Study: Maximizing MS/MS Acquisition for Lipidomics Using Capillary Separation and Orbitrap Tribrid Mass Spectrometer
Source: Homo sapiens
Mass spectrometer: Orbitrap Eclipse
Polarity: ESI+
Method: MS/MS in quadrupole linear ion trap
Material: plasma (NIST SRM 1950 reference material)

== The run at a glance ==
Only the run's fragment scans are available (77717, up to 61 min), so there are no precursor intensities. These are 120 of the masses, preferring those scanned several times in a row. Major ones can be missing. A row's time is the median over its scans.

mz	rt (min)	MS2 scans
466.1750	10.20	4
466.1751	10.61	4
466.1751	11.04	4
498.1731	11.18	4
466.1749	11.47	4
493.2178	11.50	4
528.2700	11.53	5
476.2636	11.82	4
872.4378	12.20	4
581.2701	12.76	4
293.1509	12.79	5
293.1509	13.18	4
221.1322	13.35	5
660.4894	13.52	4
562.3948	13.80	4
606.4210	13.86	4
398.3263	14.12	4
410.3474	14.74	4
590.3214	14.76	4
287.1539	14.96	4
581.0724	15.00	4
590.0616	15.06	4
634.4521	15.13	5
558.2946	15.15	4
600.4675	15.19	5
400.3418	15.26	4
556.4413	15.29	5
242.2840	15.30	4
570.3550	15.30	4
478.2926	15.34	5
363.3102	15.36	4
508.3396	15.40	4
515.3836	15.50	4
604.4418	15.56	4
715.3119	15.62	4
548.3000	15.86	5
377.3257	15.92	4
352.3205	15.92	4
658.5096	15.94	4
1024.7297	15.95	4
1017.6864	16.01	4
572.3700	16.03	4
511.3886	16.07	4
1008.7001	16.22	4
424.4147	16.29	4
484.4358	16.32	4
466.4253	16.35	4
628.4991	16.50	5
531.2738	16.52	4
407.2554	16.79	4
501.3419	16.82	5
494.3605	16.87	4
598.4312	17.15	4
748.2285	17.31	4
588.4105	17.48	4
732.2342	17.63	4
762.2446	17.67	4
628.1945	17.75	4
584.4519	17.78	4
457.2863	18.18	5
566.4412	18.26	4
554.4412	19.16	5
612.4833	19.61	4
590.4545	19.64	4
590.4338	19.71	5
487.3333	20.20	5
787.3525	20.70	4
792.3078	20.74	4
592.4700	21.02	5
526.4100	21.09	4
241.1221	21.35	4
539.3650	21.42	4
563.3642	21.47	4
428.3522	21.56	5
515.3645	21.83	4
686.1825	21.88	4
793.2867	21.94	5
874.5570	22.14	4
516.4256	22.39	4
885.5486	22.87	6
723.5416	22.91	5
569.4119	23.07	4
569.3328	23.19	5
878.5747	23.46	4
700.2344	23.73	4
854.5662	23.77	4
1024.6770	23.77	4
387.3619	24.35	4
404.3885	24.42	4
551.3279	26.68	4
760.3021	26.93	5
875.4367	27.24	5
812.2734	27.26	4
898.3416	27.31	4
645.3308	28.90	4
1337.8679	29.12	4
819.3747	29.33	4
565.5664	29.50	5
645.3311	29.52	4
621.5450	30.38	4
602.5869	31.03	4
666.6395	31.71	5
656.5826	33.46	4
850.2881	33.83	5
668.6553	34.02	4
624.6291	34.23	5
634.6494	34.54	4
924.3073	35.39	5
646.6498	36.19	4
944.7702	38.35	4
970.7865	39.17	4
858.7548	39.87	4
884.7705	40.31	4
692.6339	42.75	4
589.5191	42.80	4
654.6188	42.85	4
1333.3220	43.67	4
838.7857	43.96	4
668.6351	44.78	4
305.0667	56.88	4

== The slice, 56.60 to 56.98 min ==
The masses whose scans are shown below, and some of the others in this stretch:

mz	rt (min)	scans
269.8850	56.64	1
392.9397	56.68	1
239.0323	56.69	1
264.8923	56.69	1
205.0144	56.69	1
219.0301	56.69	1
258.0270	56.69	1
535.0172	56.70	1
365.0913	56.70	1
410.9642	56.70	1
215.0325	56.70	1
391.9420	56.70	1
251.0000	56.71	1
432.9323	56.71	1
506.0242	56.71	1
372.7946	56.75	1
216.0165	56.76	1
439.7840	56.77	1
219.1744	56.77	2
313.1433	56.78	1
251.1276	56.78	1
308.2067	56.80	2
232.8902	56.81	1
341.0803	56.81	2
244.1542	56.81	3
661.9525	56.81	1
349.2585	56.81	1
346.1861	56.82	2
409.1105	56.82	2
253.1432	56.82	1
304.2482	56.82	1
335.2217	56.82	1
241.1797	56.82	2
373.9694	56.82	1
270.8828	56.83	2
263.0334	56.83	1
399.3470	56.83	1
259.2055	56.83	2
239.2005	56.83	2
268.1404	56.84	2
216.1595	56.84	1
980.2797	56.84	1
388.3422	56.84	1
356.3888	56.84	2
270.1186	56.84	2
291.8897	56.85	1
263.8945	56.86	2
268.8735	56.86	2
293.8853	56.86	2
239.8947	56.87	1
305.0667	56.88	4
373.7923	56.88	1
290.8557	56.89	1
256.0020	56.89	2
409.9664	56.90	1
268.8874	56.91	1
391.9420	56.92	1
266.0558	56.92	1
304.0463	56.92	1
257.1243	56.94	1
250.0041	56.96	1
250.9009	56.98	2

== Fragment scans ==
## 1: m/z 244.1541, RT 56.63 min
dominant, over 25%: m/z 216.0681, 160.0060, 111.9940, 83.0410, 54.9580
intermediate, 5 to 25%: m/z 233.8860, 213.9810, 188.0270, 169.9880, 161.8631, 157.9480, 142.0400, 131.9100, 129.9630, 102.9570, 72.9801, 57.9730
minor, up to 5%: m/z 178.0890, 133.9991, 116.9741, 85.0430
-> Ion formula C12H22NO4+; adduct and structure open. A better scan would help confirm this. Much of the strong signal is not assigned to this ion.

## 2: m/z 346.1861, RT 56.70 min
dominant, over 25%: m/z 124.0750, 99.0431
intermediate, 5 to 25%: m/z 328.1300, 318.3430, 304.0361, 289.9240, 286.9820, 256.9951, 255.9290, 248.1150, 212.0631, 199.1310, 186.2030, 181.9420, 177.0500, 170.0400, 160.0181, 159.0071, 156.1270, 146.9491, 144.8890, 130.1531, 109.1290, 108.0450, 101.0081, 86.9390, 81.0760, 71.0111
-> Ion formula probably C16H28NO7+.

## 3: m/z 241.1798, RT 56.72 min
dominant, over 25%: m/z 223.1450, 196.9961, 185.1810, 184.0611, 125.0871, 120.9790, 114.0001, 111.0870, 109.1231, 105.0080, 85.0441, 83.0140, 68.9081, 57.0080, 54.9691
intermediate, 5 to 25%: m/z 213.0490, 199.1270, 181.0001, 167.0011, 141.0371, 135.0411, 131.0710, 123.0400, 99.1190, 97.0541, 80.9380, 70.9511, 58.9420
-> Ion formula probably C14H25O3+. A better scan would help confirm this. Much of the strong signal is not assigned to this ion.

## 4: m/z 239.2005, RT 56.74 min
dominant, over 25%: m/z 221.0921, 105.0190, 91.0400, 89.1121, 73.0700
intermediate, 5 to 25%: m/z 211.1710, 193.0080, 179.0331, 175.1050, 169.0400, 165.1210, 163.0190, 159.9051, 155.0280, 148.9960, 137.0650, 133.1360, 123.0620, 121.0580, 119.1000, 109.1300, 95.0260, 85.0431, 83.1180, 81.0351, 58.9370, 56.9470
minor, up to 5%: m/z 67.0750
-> Ion formula probably C15H27O2+. Much of the strong signal is not assigned to this ion.

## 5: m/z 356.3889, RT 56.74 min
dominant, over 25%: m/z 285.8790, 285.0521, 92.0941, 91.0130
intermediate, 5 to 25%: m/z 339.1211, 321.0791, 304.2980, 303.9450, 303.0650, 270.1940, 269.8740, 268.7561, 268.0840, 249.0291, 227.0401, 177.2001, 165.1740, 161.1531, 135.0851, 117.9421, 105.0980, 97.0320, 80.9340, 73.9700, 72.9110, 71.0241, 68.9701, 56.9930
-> Formula: undetermined. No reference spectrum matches.

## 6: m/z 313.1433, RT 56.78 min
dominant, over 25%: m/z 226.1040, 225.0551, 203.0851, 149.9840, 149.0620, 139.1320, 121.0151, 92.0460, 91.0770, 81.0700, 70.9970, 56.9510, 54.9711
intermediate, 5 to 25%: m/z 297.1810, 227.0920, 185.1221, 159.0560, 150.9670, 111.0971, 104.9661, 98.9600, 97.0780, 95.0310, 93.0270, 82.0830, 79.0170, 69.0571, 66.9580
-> Ion formula probably C19H21O4+. Much of the strong signal is not assigned to this ion.

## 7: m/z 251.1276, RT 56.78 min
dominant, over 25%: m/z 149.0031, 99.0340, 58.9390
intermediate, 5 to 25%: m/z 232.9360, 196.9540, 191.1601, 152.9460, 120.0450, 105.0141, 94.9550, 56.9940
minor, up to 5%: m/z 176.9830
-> Ion formula C14H19O4+; adduct and structure open. A better scan would help confirm this. Much of the strong signal is not assigned to this ion.

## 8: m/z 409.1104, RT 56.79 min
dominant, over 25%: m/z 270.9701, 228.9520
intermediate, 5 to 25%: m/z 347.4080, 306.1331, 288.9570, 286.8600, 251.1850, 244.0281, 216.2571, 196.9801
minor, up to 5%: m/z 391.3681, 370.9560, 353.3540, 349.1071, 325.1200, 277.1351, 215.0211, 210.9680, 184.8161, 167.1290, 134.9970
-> Ion formula probably C17H22NaO10+. A better scan would help confirm this. Much of the strong signal is not assigned to this ion.

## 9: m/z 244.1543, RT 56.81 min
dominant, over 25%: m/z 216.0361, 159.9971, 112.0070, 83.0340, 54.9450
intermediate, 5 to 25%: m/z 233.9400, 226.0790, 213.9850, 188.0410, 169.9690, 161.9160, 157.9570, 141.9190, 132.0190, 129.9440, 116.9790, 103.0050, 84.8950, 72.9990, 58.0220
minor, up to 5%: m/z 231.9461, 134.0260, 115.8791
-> Ion formula probably C12H22NO4+. Much of the strong signal is not assigned to this ion.

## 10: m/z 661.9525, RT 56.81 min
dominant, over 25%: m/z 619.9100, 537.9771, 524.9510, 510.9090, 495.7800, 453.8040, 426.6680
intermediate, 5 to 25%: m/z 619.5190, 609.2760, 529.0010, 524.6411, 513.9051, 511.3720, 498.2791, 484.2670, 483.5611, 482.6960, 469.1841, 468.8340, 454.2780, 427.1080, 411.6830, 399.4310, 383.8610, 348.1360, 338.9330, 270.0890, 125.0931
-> Likely inorganic or metal-containing ion. Confidence 0.65.

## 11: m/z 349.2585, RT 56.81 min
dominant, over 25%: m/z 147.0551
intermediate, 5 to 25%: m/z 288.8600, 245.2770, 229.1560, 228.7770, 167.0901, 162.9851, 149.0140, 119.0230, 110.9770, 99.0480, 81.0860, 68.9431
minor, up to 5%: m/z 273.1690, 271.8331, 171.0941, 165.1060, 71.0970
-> Ion formula probably C18H37O6+. A better scan would help confirm this. Much of the strong signal is not assigned to this ion.

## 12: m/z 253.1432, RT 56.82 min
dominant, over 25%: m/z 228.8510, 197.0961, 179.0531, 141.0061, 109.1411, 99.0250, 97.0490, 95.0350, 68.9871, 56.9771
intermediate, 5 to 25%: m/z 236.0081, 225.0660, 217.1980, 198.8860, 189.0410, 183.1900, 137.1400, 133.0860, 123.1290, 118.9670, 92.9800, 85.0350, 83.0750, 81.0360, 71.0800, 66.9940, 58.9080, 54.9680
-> Formula: undetermined. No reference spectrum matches.

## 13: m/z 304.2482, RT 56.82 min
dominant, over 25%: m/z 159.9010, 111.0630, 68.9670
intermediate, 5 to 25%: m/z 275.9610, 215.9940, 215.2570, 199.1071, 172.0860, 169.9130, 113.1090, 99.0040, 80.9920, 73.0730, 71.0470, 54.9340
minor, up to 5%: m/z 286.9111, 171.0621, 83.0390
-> Ion formula C16H34NO4+; adduct and structure open. A better scan would help confirm this. Much of the strong signal is not assigned to this ion.

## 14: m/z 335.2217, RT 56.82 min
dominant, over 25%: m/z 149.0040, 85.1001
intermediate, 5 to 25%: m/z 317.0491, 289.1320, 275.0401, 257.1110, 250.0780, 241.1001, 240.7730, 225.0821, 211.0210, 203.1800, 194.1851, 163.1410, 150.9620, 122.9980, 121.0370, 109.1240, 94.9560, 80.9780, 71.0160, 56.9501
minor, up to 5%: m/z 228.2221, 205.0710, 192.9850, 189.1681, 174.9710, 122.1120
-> Ion formula probably C20H31O4+.

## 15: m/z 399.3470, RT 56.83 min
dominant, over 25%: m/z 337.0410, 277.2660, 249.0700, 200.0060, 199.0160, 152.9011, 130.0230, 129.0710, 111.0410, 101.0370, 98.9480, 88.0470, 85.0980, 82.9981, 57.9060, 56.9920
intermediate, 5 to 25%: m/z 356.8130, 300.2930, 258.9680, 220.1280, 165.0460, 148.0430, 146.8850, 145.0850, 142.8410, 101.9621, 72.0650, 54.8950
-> Ion formula probably C24H47O4+. Much of the strong signal is not assigned to this ion.

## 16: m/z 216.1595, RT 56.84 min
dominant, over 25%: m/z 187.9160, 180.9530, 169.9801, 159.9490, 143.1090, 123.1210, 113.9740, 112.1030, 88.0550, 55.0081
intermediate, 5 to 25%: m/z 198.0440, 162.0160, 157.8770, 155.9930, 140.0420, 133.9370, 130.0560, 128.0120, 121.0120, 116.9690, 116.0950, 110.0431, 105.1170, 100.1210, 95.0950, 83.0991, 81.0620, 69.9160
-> Ion formula probably C11H22NO3+. Much of the strong signal is not assigned to this ion.

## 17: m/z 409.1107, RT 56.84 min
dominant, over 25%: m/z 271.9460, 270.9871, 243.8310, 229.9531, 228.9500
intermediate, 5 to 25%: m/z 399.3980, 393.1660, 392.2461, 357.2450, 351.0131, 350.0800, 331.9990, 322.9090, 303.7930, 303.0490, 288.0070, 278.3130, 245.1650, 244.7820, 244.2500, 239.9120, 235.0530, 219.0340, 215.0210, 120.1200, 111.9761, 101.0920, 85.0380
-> Ion formula probably C17H22NaO10+. A better scan would help confirm this. Much of the strong signal is not assigned to this ion.

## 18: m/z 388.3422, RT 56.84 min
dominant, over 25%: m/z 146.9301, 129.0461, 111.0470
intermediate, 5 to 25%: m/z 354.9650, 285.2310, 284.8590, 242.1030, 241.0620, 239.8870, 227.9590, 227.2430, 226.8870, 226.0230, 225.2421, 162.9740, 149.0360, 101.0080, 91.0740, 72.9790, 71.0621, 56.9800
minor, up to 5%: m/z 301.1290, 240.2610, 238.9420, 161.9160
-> Ion formula probably C22H46NO4+. Much of the strong signal is not assigned to this ion.

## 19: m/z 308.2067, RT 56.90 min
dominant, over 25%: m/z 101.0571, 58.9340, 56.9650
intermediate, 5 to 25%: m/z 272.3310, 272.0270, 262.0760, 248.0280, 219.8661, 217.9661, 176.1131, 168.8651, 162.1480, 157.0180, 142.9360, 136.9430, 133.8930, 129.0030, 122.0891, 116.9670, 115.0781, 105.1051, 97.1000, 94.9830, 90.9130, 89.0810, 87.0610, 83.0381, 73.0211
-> Formula: undetermined. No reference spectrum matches.

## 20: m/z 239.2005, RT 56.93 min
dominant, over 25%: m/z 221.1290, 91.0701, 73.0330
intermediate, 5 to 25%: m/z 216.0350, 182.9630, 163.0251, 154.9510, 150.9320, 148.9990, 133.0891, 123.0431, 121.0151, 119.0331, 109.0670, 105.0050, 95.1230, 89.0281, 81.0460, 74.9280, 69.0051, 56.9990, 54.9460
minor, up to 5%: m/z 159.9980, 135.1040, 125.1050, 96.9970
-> Ion formula probably C15H27O2+. Much of the strong signal is not assigned to this ion.

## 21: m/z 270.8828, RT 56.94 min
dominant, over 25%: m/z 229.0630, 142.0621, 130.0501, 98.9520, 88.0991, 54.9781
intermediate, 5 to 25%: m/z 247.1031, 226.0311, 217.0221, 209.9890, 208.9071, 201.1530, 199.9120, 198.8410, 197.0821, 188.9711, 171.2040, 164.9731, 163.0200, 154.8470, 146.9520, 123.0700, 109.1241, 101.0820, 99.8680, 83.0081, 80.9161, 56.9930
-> Formula: undetermined. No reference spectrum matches.

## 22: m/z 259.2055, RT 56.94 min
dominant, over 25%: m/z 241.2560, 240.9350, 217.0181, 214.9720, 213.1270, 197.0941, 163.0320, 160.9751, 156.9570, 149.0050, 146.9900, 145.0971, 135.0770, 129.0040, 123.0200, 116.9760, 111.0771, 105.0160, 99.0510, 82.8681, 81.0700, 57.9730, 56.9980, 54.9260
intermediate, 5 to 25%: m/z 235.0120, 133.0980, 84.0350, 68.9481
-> Formula: undetermined. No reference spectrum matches.

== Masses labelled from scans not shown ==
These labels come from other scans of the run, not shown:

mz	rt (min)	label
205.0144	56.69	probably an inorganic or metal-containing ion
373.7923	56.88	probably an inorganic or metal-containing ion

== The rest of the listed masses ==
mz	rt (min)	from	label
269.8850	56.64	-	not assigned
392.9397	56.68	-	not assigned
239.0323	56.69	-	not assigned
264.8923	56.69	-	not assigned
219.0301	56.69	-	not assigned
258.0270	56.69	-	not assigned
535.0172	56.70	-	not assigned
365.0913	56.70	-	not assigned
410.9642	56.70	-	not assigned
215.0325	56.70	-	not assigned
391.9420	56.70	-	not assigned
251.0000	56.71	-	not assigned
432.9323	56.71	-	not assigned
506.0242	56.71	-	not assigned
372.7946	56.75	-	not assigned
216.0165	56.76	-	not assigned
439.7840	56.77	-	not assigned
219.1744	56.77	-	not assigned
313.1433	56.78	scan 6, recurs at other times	tentatively C19H21O4+ (the spectrum may be mixed) (perhaps background, or a peak's tail)
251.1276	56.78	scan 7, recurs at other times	probably C14H19O4+ (the spectrum may be mixed) (perhaps background, or a peak's tail)
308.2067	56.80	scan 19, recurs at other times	not assigned (perhaps background, or a peak's tail)
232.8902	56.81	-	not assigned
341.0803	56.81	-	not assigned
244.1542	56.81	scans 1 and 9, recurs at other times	probably C12H22NO4+ (the spectrum may be mixed) (perhaps background, or a peak's tail)
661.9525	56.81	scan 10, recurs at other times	probably an inorganic or metal-containing ion (perhaps background, or a peak's tail)
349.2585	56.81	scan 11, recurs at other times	tentatively C18H37O6+ (the spectrum may be mixed) (perhaps background, or a peak's tail)
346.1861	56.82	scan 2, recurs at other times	tentatively C16H28NO7+ (perhaps background, or a peak's tail)
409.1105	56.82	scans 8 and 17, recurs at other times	tentatively C17H22NaO10+ (the spectrum may be mixed) (perhaps background, or a peak's tail)
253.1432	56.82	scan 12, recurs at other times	not assigned (perhaps background, or a peak's tail)
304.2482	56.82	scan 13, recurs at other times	probably C16H34NO4+ (the spectrum may be mixed) (perhaps background, or a peak's tail)
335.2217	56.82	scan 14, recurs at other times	tentatively C20H31O4+ (perhaps background, or a peak's tail)
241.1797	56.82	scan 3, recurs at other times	tentatively C14H25O3+ (the spectrum may be mixed) (perhaps background, or a peak's tail)
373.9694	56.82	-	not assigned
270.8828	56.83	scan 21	not assigned
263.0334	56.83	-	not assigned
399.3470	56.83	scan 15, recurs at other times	tentatively C24H47O4+ (the spectrum may be mixed) (perhaps background, or a peak's tail)
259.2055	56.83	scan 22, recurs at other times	not assigned (perhaps background, or a peak's tail)
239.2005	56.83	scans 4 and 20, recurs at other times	tentatively C15H27O2+ (the spectrum may be mixed) (perhaps background, or a peak's tail)
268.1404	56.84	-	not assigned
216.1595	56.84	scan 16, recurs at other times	tentatively C11H22NO3+ (the spectrum may be mixed) (perhaps background, or a peak's tail)
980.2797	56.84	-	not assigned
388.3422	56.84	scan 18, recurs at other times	tentatively C22H46NO4+ (the spectrum may be mixed) (perhaps background, or a peak's tail)
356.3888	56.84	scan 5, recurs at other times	not assigned (perhaps background, or a peak's tail)
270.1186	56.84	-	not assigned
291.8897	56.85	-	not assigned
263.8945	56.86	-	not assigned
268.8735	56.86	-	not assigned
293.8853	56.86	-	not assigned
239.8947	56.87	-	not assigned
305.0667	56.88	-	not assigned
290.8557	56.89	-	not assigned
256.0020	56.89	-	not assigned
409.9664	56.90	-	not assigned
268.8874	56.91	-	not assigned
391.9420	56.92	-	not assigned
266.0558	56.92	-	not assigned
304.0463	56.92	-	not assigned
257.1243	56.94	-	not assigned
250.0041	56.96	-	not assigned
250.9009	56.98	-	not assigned